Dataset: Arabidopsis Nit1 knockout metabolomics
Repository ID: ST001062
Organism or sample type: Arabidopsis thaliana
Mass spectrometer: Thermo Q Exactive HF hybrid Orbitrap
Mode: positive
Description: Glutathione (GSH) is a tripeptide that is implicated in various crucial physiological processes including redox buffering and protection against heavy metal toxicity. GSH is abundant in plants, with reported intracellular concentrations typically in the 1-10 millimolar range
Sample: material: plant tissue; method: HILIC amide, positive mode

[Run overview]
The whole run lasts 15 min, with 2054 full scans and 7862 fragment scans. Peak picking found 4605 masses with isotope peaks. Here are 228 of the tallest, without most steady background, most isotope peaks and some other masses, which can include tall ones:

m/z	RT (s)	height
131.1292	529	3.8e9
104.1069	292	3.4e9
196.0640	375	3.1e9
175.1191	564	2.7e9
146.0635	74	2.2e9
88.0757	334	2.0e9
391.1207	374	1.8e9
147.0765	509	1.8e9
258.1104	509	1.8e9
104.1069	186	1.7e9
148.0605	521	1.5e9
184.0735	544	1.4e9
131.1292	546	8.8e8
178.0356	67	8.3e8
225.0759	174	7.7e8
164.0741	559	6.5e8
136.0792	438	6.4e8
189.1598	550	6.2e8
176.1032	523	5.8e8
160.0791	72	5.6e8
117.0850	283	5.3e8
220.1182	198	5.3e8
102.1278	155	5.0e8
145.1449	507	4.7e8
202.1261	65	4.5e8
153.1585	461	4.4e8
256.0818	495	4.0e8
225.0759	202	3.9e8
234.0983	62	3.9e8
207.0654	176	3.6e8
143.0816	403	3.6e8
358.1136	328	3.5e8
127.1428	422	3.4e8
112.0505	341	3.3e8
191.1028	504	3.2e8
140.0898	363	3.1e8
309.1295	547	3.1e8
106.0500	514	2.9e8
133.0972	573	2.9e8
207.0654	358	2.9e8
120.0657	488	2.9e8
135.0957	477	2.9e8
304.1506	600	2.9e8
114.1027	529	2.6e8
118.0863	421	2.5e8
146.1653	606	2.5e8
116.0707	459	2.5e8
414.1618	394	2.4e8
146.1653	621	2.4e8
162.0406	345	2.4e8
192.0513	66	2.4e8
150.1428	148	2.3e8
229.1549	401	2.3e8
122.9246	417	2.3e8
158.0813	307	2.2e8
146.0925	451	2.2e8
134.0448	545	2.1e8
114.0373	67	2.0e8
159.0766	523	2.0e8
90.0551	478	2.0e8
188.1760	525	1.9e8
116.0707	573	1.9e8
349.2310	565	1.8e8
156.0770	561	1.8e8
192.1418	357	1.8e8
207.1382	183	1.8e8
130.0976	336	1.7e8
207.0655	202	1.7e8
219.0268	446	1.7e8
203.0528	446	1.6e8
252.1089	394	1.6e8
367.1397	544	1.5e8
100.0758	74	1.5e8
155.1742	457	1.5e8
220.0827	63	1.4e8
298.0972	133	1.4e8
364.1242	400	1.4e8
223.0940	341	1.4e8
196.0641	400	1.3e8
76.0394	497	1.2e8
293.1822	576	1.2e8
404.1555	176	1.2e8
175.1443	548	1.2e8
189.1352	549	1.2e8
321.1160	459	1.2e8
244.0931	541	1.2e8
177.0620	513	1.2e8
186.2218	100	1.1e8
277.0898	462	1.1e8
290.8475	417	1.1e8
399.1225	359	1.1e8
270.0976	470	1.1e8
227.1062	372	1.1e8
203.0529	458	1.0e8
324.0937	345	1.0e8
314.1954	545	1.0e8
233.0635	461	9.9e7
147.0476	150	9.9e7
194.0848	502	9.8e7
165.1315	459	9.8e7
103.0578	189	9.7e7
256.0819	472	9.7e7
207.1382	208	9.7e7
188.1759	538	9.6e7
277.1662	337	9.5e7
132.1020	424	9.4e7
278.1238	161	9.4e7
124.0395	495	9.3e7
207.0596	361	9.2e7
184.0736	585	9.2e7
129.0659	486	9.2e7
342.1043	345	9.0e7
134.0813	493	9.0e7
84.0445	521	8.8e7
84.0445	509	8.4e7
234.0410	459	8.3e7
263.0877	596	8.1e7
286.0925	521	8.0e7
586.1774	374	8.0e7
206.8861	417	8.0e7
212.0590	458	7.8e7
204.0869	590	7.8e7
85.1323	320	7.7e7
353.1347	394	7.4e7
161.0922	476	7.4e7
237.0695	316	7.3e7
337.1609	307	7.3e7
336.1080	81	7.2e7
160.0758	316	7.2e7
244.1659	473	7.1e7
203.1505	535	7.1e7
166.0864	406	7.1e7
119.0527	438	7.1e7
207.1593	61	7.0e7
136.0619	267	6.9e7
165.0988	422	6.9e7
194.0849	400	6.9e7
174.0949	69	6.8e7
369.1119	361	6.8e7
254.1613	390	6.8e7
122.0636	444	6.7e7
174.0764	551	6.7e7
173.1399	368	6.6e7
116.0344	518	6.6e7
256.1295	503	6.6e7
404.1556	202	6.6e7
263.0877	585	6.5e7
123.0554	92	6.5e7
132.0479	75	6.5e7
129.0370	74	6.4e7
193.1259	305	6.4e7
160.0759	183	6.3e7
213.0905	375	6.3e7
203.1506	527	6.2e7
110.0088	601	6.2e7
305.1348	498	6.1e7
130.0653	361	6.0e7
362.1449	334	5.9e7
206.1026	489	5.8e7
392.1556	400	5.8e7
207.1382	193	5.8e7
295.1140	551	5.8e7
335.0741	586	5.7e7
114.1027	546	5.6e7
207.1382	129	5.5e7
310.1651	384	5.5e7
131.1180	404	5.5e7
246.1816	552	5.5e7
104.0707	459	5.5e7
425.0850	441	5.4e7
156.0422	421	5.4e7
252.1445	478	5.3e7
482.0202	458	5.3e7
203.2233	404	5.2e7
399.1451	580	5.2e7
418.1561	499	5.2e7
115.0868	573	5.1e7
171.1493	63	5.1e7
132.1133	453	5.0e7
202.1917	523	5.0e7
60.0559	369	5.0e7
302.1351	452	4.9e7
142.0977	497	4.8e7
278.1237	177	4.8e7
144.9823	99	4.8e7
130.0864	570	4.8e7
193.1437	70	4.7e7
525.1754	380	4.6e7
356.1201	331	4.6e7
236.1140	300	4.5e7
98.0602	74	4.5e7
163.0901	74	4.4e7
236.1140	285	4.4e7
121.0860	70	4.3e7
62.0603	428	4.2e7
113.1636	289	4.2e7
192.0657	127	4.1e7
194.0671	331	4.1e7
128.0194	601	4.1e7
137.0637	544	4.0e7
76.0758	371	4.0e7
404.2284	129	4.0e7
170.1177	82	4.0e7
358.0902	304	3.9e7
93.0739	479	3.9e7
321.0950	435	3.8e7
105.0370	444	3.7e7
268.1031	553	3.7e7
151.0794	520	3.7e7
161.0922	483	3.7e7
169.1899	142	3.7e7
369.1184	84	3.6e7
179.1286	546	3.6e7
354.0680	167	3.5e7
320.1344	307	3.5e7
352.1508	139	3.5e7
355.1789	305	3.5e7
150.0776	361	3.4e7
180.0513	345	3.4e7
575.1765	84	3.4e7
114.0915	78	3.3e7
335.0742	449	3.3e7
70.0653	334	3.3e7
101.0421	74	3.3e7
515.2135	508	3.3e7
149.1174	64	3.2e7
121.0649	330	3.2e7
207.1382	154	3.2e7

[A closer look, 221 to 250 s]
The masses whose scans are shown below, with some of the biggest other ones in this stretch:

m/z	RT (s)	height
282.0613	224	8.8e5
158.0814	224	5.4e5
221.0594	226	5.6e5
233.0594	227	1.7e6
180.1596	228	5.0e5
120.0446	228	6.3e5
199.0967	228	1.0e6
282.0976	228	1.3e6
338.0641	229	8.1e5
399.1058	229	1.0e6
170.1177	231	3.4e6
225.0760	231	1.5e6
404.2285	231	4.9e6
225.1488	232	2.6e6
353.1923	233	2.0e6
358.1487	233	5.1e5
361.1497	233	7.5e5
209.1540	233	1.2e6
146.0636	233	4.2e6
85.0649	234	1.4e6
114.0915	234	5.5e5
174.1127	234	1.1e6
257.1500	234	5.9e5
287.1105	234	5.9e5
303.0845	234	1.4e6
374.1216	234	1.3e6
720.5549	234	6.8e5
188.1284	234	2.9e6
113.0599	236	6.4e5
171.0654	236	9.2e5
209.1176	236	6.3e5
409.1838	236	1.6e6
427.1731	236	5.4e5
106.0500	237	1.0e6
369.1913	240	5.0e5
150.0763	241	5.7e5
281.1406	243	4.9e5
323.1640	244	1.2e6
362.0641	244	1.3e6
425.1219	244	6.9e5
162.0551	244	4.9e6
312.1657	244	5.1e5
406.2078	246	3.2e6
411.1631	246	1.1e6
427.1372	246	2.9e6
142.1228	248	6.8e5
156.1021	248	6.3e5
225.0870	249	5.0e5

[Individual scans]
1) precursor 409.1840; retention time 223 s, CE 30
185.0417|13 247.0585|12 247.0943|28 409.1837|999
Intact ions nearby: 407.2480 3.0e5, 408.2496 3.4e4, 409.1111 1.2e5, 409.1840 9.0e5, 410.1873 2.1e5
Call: Tentative composition C19H30NaO8+.
Assigned peaks: 409.1837 precursor; 247.0943 C12H16NaO4+; 247.0585 C11H12NaO5+; 185.0417 C6H10NaO5+

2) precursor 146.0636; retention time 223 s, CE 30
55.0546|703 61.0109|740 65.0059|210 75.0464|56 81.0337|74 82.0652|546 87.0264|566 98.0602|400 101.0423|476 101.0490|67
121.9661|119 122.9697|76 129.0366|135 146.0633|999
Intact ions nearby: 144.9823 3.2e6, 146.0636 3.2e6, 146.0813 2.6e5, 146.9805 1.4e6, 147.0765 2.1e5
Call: Ion formula C6H12NOS+; adduct and structure open.
Assigned peaks: 146.0633 precursor; 129.0366 C6H9OS+; 101.0423 C5H9S+; 98.0602 C5H8NO+; 87.0264 C4H7S+; 82.0652 C5H8N+; 81.0337 C5H5O+; 65.0059 CH5OS+; 61.0109 C2H5S+; 55.0546 C4H7+

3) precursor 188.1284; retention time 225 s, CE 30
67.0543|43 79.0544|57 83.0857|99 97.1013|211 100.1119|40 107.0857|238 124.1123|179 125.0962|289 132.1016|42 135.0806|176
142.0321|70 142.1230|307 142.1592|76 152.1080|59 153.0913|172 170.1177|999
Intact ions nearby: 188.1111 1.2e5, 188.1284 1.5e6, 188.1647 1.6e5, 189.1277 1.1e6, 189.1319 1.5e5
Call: Ion C9H18NO3+, likely [M+H]+ of C9H17NO3; structure open. Class: Fatty Acyls.
Candidates for C9H17NO3 [M+H]+, with the chance of each: 9-amino-9-oxononanoic acid, NC(=O)CCCCCCCC(=O)O 0.35; 8-amino-7-oxononanoic acid, CC(N)C(=O)CCCCCC(=O)O 0.07; 8-amino-2-methyl-8-oxooctanoic acid, CC(CCCCCC(N)=O)C(=O)O 0.05; not listed 0.53
Assigned peaks: 170.1177 C9H16NO2+; 153.0913 C9H13O2+; 152.1080 C9H14NO+; 142.1230 C8H16NO+; 135.0806 C9H11O+; 132.1016 C6H14NO2+; 125.0962 C8H13O+; 124.1123 C8H14N+; 107.0857 C8H11+; 100.1119 C6H14N+; 97.1013 C7H13+; 83.0857 C6H11+; 79.0544 C6H7+; 67.0543 C5H7+

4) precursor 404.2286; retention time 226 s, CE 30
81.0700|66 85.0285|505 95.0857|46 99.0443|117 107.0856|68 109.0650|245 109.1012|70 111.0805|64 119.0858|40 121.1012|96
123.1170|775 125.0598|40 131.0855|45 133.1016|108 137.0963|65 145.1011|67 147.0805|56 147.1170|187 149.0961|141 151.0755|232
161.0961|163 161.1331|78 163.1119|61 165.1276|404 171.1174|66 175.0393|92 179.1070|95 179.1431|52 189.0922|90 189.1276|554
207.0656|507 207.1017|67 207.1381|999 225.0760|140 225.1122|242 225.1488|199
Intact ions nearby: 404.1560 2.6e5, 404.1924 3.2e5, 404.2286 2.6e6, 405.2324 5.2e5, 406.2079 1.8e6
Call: Ion C19H34NO8+, likely [M+NH4]+ of C19H30O8; structure open.
Assigned peaks: 225.1488 C13H21O3+; 225.1122 C12H17O4+; 207.1381 C13H19O2+; 207.1017 C12H15O3+; 207.0656 C11H11O4+; 189.1276 C13H17O+; 179.1431 C12H19O+; 179.1070 C11H15O2+; 175.0393 C10H7O3+; 171.1174 C13H15+; 165.1276 C11H17O+; 163.1119 C11H15O+; 161.1331 C12H17+; 161.0961 C11H13O+; 151.0755 C9H11O2+; 149.0961 C10H13O+; 147.1170 C11H15+; 147.0805 C10H11O+; 145.1011 C11H13+; 137.0963 C9H13O+; 133.1016 C10H13+; 131.0855 C10H11+; 125.0598 C7H9O2+; 123.1170 C9H15+; 121.1012 C9H13+; 119.0858 C9H11+; 111.0805 C7H11O+; 109.1012 C8H13+; 109.0650 C7H9O+; 107.0856 C8H11+; 99.0443 C5H7O2+; 95.0857 C7H11+; 85.0285 C4H5O2+; 81.0700 C6H9+

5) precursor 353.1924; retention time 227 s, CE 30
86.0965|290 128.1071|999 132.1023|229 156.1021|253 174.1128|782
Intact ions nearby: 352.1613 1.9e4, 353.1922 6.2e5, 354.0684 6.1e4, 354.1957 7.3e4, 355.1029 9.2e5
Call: Ion formula C14H29N2O8+; adduct and structure open. Class: Carboxylic acids and derivatives.
Assigned peaks: 174.1128 C8H16NO3+; 156.1021 C8H14NO2+; 132.1023 C6H14NO2+; 128.1071 C7H14NO+; 86.0965 C5H12N+

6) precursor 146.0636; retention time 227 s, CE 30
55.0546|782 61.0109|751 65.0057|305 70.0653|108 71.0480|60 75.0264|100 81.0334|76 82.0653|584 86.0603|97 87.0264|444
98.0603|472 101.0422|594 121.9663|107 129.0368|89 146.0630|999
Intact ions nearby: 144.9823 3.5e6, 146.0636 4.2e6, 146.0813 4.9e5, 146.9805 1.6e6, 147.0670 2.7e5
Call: Ion formula C6H12NOS+; adduct and structure open. Class: Sulfoxides.
Assigned peaks: 146.0630 precursor; 129.0368 C6H9OS+; 101.0422 C5H9S+; 98.0603 C5H8NO+; 87.0264 C4H7S+; 86.0603 C4H8NO+; 82.0653 C5H8N+; 81.0334 C5H5O+; 75.0264 C3H7S+; 70.0653 C4H8N+; 65.0057 CH5OS+; 61.0109 C2H5S+; 55.0546 C4H7+

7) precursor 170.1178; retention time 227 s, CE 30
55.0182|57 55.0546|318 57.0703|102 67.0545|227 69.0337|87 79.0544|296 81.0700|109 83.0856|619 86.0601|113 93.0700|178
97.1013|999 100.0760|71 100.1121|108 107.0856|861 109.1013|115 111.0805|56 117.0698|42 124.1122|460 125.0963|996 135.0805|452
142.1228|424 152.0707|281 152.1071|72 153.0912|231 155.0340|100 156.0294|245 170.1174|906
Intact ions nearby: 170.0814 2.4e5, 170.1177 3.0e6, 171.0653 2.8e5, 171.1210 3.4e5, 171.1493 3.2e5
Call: Ion formula C9H16NO2+; adduct and structure open.
Assigned peaks: 170.1174 precursor; 153.0912 C9H13O2+; 152.1071 C9H14NO+; 142.1228 C8H16NO+; 135.0805 C9H11O+; 125.0963 C8H13O+; 124.1122 C8H14N+; 117.0698 C9H9+; 111.0805 C7H11O+; 109.1013 C8H13+; 107.0856 C8H11+; 100.1121 C6H14N+; 100.0760 C5H10NO+; 97.1013 C7H13+; 93.0700 C7H9+; 86.0601 C4H8NO+; 83.0856 C6H11+; 81.0700 C6H9+; 79.0544 C6H7+; 69.0337 C4H5O+; 67.0545 C5H7+; 57.0703 C4H9+; 55.0546 C4H7+; 55.0182 C3H3O+

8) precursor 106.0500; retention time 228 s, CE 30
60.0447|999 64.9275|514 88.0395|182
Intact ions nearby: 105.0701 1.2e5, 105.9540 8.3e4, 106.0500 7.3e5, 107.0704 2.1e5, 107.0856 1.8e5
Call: Ion C3H8NO3+, likely [M+H]+ of C3H7NO3; structure open. Class: Carboxylic acids and derivatives.
Candidates for C3H7NO3 [M+H]+, with the chance of each: SERINE, NC(CO)C(=O)O 0.41; not listed 0.59
Assigned peaks: 88.0395 C3H6NO2+; 60.0447 C2H6NO+

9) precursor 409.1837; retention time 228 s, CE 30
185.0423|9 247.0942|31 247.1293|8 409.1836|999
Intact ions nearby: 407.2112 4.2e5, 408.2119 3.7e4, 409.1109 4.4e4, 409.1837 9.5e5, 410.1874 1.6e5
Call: Ion C19H30NaO8+, likely [M+Na]+ of C19H30O8; structure open.
Assigned peaks: 409.1836 precursor; 247.0942 C12H16NaO4+; 185.0423 C6H10NaO5+

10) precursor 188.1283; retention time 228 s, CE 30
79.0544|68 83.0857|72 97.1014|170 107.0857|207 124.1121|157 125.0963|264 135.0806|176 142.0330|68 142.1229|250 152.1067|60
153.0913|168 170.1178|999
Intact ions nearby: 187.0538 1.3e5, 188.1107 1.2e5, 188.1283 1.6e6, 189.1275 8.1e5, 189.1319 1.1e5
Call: Ion C9H18NO3+, likely [M+H]+ of C9H17NO3; structure open. Class: Fatty Acyls.
Candidates for C9H17NO3 [M+H]+, with the chance of each: 9-amino-9-oxononanoic acid, NC(=O)CCCCCCCC(=O)O 0.35; 8-amino-7-oxononanoic acid, CC(N)C(=O)CCCCCC(=O)O 0.07; 8-amino-2-methyl-8-oxooctanoic acid, CC(CCCCCC(N)=O)C(=O)O 0.05; not listed 0.53
Assigned peaks: 170.1178 C9H16NO2+; 153.0913 C9H13O2+; 152.1067 C9H14NO+; 142.1229 C8H16NO+; 135.0806 C9H11O+; 125.0963 C8H13O+; 124.1121 C8H14N+; 107.0857 C8H11+; 97.1014 C7H13+; 83.0857 C6H11+; 79.0544 C6H7+

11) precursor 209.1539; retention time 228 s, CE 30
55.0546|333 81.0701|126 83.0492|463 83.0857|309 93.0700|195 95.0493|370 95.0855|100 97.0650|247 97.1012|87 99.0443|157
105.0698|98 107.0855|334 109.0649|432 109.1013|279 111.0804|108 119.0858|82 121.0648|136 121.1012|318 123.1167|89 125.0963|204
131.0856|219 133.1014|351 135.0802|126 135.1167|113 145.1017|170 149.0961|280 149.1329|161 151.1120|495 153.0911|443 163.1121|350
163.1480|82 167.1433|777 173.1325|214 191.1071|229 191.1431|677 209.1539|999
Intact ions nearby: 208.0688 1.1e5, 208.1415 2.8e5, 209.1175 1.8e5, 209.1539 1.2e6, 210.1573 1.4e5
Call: Ion formula C13H21O2+; adduct and structure open.
Assigned peaks: 209.1539 precursor; 191.1431 C13H19O+; 173.1325 C13H17+; 167.1433 C11H19O+; 163.1480 C12H19+; 163.1121 C11H15O+; 153.0911 C9H13O2+; 151.1120 C10H15O+; 149.1329 C11H17+; 149.0961 C10H13O+; 145.1017 C11H13+; 135.1167 C10H15+; 135.0802 C9H11O+; 133.1014 C10H13+; 131.0856 C10H11+; 125.0963 C8H13O+; 123.1167 C9H15+; 121.1012 C9H13+; 121.0648 C8H9O+; 119.0858 C9H11+; 111.0804 C7H11O+; 109.1013 C8H13+; 109.0649 C7H9O+; 107.0855 C8H11+; 105.0698 C8H9+; 99.0443 C5H7O2+; 97.1012 C7H13+; 97.0650 C6H9O+; 95.0855 C7H11+; 95.0493 C6H7O+; 93.0700 C7H9+; 83.0857 C6H11+; 83.0492 C5H7O+; 81.0701 C6H9+; 55.0546 C4H7+

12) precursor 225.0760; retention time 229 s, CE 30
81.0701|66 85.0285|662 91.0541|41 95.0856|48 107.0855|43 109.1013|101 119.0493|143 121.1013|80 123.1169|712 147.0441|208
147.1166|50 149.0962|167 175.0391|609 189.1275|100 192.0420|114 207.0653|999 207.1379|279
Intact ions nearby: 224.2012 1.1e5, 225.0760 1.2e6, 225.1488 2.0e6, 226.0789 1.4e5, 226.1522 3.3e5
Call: Sinapic acid, COc1cc(C=CC(=O)O)cc(OC)c1O or a close isomer (C11H12O5, [M+H]+).
Candidates for C11H12O5 [M+H]+, with the chance of each: Sinapic acid, COc1cc(C=CC(=O)O)cc(OC)c1O 0.49; 3-(3-hydroxy-4,5-dimethoxyphenyl)prop-2-enoic acid, COc1cc(C=CC(=O)O)cc(O)c1OC 0.04; not listed 0.47
Assigned peaks: 207.0653 C11H11O4+; 192.0420 C10H8O4+•; 175.0391 C10H7O3+; 147.0441 C9H7O2+; 119.0493 C8H7O+; 109.1013 C8H13+; 107.0855 C8H11+; 95.0856 C7H11+; 91.0541 C7H7+; 85.0285 C4H5O2+; 81.0701 C6H9+

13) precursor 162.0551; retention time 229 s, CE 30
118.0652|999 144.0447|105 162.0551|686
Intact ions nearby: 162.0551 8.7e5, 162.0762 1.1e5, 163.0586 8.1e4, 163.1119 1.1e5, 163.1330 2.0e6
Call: Ion formula C9H8NO2+; adduct and structure open. Class: Indoles and derivatives.
Assigned peaks: 162.0551 precursor; 144.0447 C9H6NO+; 118.0652 C8H8N+

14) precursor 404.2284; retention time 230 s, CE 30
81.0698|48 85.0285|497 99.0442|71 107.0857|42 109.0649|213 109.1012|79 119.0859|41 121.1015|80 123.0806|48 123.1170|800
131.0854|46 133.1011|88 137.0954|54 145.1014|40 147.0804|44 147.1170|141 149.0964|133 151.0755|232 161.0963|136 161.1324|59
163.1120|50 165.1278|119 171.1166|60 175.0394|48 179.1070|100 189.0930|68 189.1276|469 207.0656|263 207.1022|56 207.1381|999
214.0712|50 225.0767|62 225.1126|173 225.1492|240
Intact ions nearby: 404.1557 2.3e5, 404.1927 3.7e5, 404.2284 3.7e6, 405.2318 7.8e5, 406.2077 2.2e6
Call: Ion C19H34NO8+, likely [M+NH4]+ of C19H30O8; structure open.
Assigned peaks: 225.1492 C13H21O3+; 225.1126 C12H17O4+; 214.0712 C9H12NO5+; 207.1381 C13H19O2+; 207.1022 C12H15O3+; 207.0656 C11H11O4+; 189.1276 C13H17O+; 179.1070 C11H15O2+; 175.0394 C10H7O3+; 171.1166 C13H15+; 165.1278 C11H17O+; 163.1120 C11H15O+; 161.1324 C12H17+; 161.0963 C11H13O+; 151.0755 C9H11O2+; 149.0964 C10H13O+; 147.1170 C11H15+; 147.0804 C10H11O+; 145.1014 C11H13+; 137.0954 C9H13O+; 133.1011 C10H13+; 131.0854 C10H11+; 123.1170 C9H15+; 123.0806 C8H11O+; 121.1015 C9H13+; 119.0859 C9H11+; 109.1012 C8H13+; 109.0649 C7H9O+; 107.0857 C8H11+; 99.0442 C5H7O2+; 85.0285 C4H5O2+; 81.0698 C6H9+

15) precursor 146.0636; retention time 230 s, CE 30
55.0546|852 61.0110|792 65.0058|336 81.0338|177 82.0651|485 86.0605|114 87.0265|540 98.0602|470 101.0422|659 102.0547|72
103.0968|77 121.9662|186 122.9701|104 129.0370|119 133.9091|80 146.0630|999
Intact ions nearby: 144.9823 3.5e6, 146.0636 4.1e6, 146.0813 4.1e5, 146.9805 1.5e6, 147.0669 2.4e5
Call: Ion formula C6H12NOS+; adduct and structure open. Class: Sulfoxides.
Assigned peaks: 146.0630 precursor; 129.0370 C6H9OS+; 101.0422 C5H9S+; 98.0602 C5H8NO+; 87.0265 C4H7S+; 86.0605 C4H8NO+; 82.0651 C5H8N+; 81.0338 C5H5O+; 65.0058 CH5OS+; 61.0110 C2H5S+; 55.0546 C4H7+

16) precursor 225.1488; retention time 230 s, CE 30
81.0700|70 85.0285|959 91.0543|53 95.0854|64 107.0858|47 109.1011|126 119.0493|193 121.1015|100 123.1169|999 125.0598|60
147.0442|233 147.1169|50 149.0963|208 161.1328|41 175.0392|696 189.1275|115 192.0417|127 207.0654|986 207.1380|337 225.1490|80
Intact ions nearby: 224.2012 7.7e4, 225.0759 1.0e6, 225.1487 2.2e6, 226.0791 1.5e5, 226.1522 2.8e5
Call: Ion C13H21O3+, likely [M+H]+ of C13H20O3; structure open.
Assigned peaks: 225.1490 precursor; 207.1380 C13H19O2+; 189.1275 C13H17O+; 161.1328 C12H17+; 149.0963 C10H13O+; 147.1169 C11H15+; 125.0598 C7H9O2+; 123.1169 C9H15+; 121.1015 C9H13+; 119.0493 C8H7O+; 109.1011 C8H13+; 107.0858 C8H11+; 95.0854 C7H11+; 91.0543 C7H7+; 85.0285 C4H5O2+; 81.0700 C6H9+

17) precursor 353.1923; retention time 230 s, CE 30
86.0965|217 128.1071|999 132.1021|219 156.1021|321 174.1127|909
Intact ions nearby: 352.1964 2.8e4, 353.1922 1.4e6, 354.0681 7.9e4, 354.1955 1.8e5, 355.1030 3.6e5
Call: Ion formula C14H29N2O8+; adduct and structure open. Class: Carboxylic acids and derivatives.
Assigned peaks: 174.1127 C8H16NO3+; 156.1021 C8H14NO2+; 132.1021 C6H14NO2+; 128.1071 C7H14NO+; 86.0965 C5H12N+

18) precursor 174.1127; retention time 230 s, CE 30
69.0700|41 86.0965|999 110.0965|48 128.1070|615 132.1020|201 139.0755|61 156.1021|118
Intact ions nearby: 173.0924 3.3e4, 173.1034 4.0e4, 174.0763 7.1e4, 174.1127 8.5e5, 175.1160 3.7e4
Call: Ion formula C8H16NO3+; adduct and structure open. Class: Carboxylic acids and derivatives.
Assigned peaks: 156.1021 C8H14NO2+; 139.0755 C8H11O2+; 132.1020 C6H14NO2+; 128.1070 C7H14NO+; 110.0965 C7H12N+; 86.0965 C5H12N+; 69.0700 C5H9+

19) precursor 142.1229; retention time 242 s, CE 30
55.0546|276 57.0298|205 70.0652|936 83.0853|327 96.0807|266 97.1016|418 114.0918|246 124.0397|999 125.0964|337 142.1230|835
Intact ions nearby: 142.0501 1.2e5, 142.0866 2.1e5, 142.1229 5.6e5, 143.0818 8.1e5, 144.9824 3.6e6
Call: Ion formula C8H16NO+; adduct and structure open.
Candidates for C8H17NO2 [M+H-H2O]+, with the chance of each: Pregabalin, CC(C)CC(CN)CC(=O)O 0.18; 3-aminooctanoic acid, CCCCCC(N)CC(=O)O 0.03; not listed 0.79
Assigned peaks: 142.1230 precursor; 125.0964 C8H13O+; 114.0918 C6H12NO+; 97.1016 C7H13+; 96.0807 C6H10N+; 83.0853 C6H11+; 70.0652 C4H8N+; 55.0546 C4H7+

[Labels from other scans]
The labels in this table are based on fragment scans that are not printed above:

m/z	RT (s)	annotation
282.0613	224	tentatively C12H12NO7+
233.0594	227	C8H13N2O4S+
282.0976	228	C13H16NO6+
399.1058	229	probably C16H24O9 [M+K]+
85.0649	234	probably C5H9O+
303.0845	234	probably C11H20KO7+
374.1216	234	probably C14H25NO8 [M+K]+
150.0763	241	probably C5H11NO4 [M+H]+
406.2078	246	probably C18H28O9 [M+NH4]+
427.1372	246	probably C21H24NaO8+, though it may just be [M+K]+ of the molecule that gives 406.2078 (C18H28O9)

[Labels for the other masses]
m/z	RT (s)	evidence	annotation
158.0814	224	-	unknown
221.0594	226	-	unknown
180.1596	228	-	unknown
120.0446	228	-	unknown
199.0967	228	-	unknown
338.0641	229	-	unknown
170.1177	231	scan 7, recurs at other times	C9H16NO2+ (perhaps background, or a peak's tail)
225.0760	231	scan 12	Sinapic acid or an isomer, C11H12O5 [M+H]+
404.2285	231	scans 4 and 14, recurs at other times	probably C19H30O8 [M+NH4]+ (perhaps background, or a peak's tail)
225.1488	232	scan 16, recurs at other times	probably C13H20O3 [M+H]+ (perhaps background, or a peak's tail)
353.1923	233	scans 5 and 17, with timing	probably [M+NH4]+ of the molecule that gives 374.1216 (C14H25NO8)
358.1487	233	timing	probably [M+Na]+ of the molecule that gives 374.1216 (C14H25NO8)
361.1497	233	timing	probably [M+H]+ of the molecule that gives 399.1058 (C16H24O9)
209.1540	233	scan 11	C13H21O2+
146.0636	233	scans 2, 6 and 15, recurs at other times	C6H12NOS+ (perhaps background, or a peak's tail)
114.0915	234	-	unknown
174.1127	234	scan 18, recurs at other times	C8H16NO3+ (perhaps background, or a peak's tail)
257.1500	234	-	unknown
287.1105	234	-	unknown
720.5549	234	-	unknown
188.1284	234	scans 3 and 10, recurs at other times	probably C9H17NO3 [M+H]+ (perhaps background, or a peak's tail)
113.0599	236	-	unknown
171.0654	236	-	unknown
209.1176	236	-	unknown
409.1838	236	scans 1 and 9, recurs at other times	probably C19H30O8 [M+Na]+ (perhaps background, or a peak's tail)
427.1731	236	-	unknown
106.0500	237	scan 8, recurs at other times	probably C3H7NO3 [M+H]+ (perhaps background, or a peak's tail)
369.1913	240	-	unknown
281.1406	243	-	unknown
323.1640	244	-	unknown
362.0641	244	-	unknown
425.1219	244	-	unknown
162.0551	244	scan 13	C9H8NO2+
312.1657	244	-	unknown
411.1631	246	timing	probably [M+Na]+ of the molecule that gives 406.2078 (C18H28O9)
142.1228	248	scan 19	C8H16NO+
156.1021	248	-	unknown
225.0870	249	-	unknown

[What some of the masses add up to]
- At 229 s, 2 masses probably come from one molecule, C16H24O9: 399.1058 [M+K]+ and 361.1497 [M+H]+.
- At 234 s, 3 masses probably come from one molecule, C14H25NO8: 374.1216 [M+K]+, 358.1487 [M+Na]+ and 353.1923 [M+NH4]+.
- At 246 s, 2 masses probably come from one molecule, C18H28O9: 406.2078 [M+NH4]+ and 411.1631 [M+Na]+.